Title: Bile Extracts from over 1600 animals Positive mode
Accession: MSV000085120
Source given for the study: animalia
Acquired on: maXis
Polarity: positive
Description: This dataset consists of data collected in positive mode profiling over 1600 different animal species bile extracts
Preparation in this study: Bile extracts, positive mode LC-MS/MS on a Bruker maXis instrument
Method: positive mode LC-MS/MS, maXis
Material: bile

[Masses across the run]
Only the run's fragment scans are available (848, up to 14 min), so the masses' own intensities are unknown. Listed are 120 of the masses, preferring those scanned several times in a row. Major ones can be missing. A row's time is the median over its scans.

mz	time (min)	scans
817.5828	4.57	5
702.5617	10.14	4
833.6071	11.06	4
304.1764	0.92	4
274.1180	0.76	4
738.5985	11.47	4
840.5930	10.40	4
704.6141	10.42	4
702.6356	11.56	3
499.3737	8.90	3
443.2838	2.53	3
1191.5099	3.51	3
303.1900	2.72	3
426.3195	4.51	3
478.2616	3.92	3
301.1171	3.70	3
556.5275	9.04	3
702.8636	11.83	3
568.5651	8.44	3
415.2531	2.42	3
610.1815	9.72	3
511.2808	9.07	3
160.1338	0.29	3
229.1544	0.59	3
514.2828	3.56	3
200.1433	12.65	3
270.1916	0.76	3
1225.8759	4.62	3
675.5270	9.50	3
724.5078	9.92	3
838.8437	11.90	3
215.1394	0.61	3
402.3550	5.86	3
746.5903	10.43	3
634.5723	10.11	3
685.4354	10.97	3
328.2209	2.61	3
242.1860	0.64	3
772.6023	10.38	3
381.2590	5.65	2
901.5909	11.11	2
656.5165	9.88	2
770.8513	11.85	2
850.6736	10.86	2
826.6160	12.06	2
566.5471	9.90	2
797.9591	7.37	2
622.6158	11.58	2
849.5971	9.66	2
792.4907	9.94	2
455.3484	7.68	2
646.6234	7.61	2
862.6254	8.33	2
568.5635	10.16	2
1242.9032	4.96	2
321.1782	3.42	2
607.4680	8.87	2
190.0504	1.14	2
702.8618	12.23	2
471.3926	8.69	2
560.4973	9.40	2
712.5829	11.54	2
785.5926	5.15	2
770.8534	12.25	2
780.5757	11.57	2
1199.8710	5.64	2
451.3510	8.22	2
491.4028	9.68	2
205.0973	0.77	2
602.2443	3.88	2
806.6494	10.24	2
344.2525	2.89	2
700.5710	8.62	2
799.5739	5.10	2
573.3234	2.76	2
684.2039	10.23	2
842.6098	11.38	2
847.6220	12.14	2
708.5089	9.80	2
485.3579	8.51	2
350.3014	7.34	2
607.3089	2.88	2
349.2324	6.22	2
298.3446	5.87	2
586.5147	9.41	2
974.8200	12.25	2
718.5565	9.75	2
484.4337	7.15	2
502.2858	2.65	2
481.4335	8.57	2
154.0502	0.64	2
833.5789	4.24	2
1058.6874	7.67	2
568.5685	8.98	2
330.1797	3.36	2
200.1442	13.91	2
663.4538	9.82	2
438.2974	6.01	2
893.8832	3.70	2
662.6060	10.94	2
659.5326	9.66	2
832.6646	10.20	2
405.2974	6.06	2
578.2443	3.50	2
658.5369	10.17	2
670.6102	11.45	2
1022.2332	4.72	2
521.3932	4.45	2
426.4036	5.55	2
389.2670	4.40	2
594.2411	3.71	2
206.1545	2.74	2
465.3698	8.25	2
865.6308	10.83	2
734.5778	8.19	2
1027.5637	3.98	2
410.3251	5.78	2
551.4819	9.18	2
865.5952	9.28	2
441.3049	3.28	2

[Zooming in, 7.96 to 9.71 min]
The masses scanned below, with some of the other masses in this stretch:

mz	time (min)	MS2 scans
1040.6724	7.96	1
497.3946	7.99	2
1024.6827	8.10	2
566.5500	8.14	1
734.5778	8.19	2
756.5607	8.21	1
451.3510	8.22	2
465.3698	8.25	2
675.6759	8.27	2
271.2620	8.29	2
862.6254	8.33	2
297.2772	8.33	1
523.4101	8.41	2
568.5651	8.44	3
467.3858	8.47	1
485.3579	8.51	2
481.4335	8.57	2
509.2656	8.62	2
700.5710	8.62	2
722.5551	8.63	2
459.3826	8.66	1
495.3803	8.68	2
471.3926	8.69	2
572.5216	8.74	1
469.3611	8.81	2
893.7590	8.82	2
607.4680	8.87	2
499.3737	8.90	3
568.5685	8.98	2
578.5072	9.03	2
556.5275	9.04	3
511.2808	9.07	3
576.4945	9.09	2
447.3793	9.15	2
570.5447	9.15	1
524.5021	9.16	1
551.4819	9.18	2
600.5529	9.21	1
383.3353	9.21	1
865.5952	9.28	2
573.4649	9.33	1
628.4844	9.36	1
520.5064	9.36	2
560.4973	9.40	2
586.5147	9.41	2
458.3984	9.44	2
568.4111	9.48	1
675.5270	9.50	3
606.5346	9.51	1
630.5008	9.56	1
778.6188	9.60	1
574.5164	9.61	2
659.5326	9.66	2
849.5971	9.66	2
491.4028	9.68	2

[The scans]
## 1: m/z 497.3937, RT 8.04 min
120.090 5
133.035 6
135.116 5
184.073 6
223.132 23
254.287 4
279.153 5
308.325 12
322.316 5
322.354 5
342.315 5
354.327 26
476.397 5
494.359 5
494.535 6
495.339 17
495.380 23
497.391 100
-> Tentative formulas, best first: C28H53N2O5+, score 0.09.

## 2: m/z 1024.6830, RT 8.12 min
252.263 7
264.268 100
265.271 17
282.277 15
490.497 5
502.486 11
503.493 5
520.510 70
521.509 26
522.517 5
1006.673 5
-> C52H98NO18+; most likely C52H97NO18 as [M+H]+. No structure assigned. (p = 0.98). Class: Sphingolipids.
Possible structures for C52H97NO18 [M+H]+ (probability):
  CCCCCCCCCCCCCC=CC(O)C(COC1OC(CO)C(OC2OC(CO)C(OC3OC(CO)C(O)C(O)C3O)C(O)C2O)C(O)C1O)NC(=O)CCCCCCCCCCCCCCC (20%)
  iGb3Cer d18:1/16:0, CCCCCCCCCCCCCC=CC(O)C(COC1OC(CO)C(OC2OC(CO)C(O)C(OC3OC(CO)C(O)C(O)C3O)C2O)C(O)C1O)NC(=O)CCCCCCCCCCCCCCC (10%)
  CCCCCCCCCCCCCC=CC(O)C(COC1OC(COC2OC(COC3OC(CO)C(O)C(O)C3O)C(O)C(O)C2O)C(O)C(O)C1O)NC(=O)CCCCCCCCCCCCCCC (6%)
  not listed (64%)
Peak formulas, by exact mass:
  m/z 1006.673 C52H96NO17+
  m/z 502.486 C30H64NO4+
  m/z 490.497 C33H64NO+
  m/z 282.277 C18H36NO+
  m/z 264.268 C18H34N+

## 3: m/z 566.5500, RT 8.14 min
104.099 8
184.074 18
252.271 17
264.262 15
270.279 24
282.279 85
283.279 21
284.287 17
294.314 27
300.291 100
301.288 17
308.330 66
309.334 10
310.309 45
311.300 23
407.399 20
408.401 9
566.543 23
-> Ion formula probably C36H72NO3+. (p = 0.80).
Peak formulas, by exact mass:
  m/z 310.309 C20H40NO+
  m/z 308.330 C21H42N+
  m/z 301.288 C22H37+
  m/z 300.291 C18H38NO2+
  m/z 294.314 C20H40N+
  m/z 282.279 C18H36NO+
  m/z 270.279 C17H36NO+
  m/z 252.271 C17H34N+

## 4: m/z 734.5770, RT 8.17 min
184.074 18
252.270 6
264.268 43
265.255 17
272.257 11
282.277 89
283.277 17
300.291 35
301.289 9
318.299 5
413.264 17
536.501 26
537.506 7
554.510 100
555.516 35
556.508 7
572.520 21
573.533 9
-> C40H80NO10+; most likely C40H79NO10 as [M+H]+. No structure assigned. (p = 0.98). Class: Sphingolipids.
Peak formulas, by exact mass:
  m/z 572.520 C34H70NO5+
  m/z 556.508 C37H66NO2+
  m/z 554.510 C34H68NO4+
  m/z 536.501 C34H66NO3+
  m/z 318.299 C18H40NO3+
  m/z 301.289 C22H37+
  m/z 300.291 C18H38NO2+
  m/z 282.277 C18H36NO+
  m/z 272.257 C16H34NO2+
  m/z 265.255 C18H33O+
  m/z 264.268 C18H34N+
  m/z 252.270 C17H34N+

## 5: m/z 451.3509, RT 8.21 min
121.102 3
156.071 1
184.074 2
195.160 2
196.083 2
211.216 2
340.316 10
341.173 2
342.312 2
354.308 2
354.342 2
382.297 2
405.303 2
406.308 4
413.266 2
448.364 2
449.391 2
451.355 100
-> Ion formula probably C29H48NaO2+. This ion alone may not settle the call.

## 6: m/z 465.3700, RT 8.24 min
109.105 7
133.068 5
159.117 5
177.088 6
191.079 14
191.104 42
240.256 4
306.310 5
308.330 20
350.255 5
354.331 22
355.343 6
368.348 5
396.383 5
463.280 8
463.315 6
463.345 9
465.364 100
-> Fragments with one fitting formula: 159.117 C12H15+.

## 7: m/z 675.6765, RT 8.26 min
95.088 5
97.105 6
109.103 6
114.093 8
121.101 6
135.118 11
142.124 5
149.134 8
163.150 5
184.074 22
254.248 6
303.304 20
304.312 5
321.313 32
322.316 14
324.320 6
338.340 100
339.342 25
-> Ion formula probably C44H87N2O2+. (p = 0.85).
Peak formulas, by exact mass:
  m/z 338.340 C22H44NO+
  m/z 321.313 C22H41O+
  m/z 303.304 C22H39+
  m/z 254.248 C16H32NO+
  m/z 142.124 C8H16NO+
  m/z 135.118 C10H15+
  m/z 121.101 C9H13+

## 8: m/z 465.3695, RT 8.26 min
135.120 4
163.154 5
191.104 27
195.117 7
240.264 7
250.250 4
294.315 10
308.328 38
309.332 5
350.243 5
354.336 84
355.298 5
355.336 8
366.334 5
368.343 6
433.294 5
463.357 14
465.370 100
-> Fragments with one fitting formula: 163.154 C6H19N4O+.

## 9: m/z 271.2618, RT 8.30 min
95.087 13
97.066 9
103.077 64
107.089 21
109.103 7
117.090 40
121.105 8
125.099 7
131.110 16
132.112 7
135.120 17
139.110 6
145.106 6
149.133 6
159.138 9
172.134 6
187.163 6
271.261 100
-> Composition C17H35O2+; not identified further. This scan alone may not settle the call.

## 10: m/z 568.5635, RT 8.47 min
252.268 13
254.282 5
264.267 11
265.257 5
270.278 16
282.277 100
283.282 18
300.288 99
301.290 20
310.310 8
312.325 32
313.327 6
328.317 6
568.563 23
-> Composition C36H74NO3+; not identified further. (p = 0.92).
Peak formulas, by exact mass:
  m/z 568.563 C36H74NO3+ precursor
  m/z 312.325 C20H42NO+
  m/z 310.310 C20H40NO+
  m/z 300.288 C18H38NO2+
  m/z 282.277 C18H36NO+
  m/z 270.278 C17H36NO+
  m/z 264.267 C18H34N+
  m/z 252.268 C17H34N+

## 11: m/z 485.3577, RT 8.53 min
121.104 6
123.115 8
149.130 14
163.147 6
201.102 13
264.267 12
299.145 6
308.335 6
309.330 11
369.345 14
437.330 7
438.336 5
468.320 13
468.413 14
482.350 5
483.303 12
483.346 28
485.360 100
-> Ion formula probably C31H49O4+. This scan alone may not settle the call.

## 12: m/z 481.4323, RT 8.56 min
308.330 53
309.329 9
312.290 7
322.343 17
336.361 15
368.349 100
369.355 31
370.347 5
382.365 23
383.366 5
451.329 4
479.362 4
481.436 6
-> Tentative formulas, best first: C29H57N2O3+, score 0.33.

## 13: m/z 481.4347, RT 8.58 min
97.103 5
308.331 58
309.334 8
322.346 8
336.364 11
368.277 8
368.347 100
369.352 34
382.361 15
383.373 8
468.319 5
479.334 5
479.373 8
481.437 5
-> Tentative formulas, best first: C29H57N2O3+, score 0.53. If right, neutral C29H56N2O3, [M+H]+. If C29H57N2O3+: peaks explained: 336.364 C23H46N+, 322.346 C22H44N+, 308.331 C21H42N+.

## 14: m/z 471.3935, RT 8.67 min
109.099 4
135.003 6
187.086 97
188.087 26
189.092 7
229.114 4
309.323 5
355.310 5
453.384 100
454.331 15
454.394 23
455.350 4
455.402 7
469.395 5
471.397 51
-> C30H51N2O2+; most likely C30H50N2O2 as [M+H]+. No structure assigned. (p = 0.77).
Peak formulas, by exact mass:
  m/z 471.397 C30H51N2O2+ precursor
  m/z 453.384 C30H49N2O+
  m/z 355.310 C24H39N2+
  m/z 187.086 C11H11N2O+

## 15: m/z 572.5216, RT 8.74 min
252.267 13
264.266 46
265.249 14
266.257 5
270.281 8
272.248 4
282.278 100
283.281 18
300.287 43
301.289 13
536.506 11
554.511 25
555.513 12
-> C34H70NO5+; most likely C34H69NO5 as [M+H]+. No structure assigned. (p = 0.96).
Peak formulas, by exact mass:
  m/z 554.511 C34H68NO4+
  m/z 536.506 C34H66NO3+
  m/z 282.278 C18H36NO+
  m/z 270.281 C17H36NO+
  m/z 252.267 C17H34N+

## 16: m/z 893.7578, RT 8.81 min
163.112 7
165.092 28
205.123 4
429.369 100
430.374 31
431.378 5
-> Composition C58H101O6+; not identified further. (p = 0.97).
Peak formulas, by exact mass:
  m/z 429.369 C29H49O2+
  m/z 205.123 C13H17O2+
  m/z 165.092 C10H13O2+
  m/z 163.112 C11H15O+

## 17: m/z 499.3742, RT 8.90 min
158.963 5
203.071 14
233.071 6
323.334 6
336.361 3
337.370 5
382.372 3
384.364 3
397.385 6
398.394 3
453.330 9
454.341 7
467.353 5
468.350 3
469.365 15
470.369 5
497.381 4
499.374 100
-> Precursor loses CH2O to 469.365, CH4O to 467.353.

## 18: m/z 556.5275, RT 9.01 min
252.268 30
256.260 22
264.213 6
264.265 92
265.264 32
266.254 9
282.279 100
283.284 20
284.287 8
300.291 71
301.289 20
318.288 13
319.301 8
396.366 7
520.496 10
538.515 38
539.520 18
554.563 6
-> Ion formula probably C34H70NO4+. This ion alone may not settle the call. (p = 0.55).
Peak formulas, by exact mass:
  m/z 538.515 C34H68NO3+
  m/z 301.289 C22H37+
  m/z 300.291 C18H38NO2+
  m/z 282.279 C18H36NO+
  m/z 252.268 C17H34N+

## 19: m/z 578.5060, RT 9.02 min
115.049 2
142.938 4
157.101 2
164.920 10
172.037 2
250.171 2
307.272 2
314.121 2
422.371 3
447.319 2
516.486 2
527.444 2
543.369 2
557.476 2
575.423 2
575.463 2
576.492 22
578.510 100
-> Ion formula probably C34H69NNaO4+. This ion alone may not settle the call.

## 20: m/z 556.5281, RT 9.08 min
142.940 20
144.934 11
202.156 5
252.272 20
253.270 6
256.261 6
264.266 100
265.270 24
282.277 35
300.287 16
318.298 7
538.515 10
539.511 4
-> Ion formula probably C34H70NO4+. This scan alone may not settle the call. Some main peaks are unassigned, so the spectrum may be mixed.

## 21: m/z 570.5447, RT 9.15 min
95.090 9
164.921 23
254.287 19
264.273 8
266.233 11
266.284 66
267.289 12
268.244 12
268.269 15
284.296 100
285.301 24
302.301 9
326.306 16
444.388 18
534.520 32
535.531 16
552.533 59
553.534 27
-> Lipid Cer 35:0;O3 (C35H71NO4, [M+H]+); chains and positions are not fixed. (p = 0.93).
Peak formulas, by exact mass:
  m/z 552.533 C35H70NO3+
  m/z 534.520 C35H68NO2+
  m/z 326.306 C20H40NO2+
  m/z 284.296 C18H38NO+
  m/z 266.284 C18H36N+
  m/z 254.287 C17H36N+

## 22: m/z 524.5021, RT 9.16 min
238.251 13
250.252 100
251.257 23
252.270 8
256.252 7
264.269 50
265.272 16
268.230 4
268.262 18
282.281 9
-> ceramide; Cer 33:1;O2; C33H65NO3; [M+H]+.
Peak formulas, by exact mass:
  m/z 282.281 C18H36NO+
  m/z 268.262 C17H34NO+
  m/z 264.269 C18H34N+
  m/z 252.270 C17H34N+
  m/z 250.252 C17H32N+

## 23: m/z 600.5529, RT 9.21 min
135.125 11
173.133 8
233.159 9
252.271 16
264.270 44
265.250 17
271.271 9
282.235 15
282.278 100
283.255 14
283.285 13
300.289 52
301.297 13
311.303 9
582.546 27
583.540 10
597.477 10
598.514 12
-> Composition C36H74NO5+; not identified further. (p = 1.00).
Peak formulas, by exact mass:
  m/z 582.546 C36H72NO4+
  m/z 300.289 C18H38NO2+
  m/z 282.278 C18H36NO+
  m/z 265.250 C18H33O+
  m/z 264.270 C18H34N+
  m/z 173.133 C13H17+

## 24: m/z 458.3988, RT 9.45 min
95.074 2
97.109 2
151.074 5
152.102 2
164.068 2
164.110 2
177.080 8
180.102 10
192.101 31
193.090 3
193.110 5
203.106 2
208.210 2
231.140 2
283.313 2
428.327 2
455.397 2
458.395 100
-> Tentative formulas, best first: C30H52NO2+, score 0.70. If right, neutral C30H51NO2, [M+H]+. If C30H52NO2+: peaks explained: 231.140 C15H19O2+, 203.106 C13H15O2+, 192.101 C11H14NO2+, 180.102 C10H14NO2+, 151.074 C9H11O2+.

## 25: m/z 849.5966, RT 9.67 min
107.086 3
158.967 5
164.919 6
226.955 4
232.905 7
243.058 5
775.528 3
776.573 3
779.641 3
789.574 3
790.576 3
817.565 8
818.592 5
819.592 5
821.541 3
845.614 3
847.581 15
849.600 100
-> Precursor loses CH2O to 819.592, C2H4O2 to 789.574. Fragments with one fitting formula: 107.086 C8H11+.

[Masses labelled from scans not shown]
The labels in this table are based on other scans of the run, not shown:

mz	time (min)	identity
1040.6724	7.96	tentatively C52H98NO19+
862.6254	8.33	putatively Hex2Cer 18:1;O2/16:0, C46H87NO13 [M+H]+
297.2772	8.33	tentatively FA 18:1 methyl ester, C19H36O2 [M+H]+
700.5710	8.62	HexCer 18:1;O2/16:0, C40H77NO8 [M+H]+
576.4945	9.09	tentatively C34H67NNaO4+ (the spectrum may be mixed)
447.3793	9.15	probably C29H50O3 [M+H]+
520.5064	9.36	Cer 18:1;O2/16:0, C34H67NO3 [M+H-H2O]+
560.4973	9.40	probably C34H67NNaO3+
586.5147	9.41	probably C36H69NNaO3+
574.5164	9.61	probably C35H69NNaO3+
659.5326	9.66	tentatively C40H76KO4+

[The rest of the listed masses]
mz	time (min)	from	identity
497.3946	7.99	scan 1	unassigned
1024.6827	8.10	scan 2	probably C52H97NO18 [M+H]+
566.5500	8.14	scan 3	tentatively C36H72NO3+
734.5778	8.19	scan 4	probably C40H79NO10 [M+H]+
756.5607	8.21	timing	probably [M+Na]+ of the molecule that gives 734.5778 (C40H79NO10)
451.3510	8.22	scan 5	tentatively C29H48NaO2+
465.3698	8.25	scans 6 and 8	unassigned
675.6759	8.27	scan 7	tentatively C44H87N2O2+
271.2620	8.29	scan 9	probably C17H35O2+
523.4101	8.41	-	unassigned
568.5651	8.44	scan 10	C36H74NO3+
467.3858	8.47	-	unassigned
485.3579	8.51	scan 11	tentatively C31H49O4+
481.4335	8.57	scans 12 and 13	unassigned
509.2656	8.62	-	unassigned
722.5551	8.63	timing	probably [M+Na]+ of the molecule that gives 700.5710 (HexCer 18:1;O2/16:0)
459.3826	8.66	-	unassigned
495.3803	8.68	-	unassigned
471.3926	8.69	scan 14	probably C30H50N2O2 [M+H]+
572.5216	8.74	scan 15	probably C34H69NO5 [M+H]+
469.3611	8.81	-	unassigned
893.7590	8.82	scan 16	C58H101O6+
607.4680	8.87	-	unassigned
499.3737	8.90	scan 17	unassigned
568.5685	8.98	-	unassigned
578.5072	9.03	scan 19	tentatively C34H69NNaO4+
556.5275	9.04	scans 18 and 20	tentatively C34H70NO4+
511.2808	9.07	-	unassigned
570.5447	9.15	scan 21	Cer 35:0;O3, C35H71NO4 [M+H]+
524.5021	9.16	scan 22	Cer 33:1;O2, C33H65NO3 [M+H]+
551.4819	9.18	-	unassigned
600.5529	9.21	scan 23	C36H74NO5+
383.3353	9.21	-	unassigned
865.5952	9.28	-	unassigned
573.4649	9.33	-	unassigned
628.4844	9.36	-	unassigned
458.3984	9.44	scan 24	unassigned
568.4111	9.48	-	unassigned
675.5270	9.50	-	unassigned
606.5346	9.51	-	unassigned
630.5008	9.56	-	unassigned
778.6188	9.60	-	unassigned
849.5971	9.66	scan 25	unassigned
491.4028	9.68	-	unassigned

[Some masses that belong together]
- At 8.19 min, 2 masses probably come from one molecule, C40H79NO10: 734.5778 [M+H]+ and 756.5607 [M+Na]+.
- At 8.62 min, 2 masses probably come from one molecule, HexCer 18:1;O2/16:0 (C40H77NO8): 700.5710 [M+H]+ and 722.5551 [M+Na]+.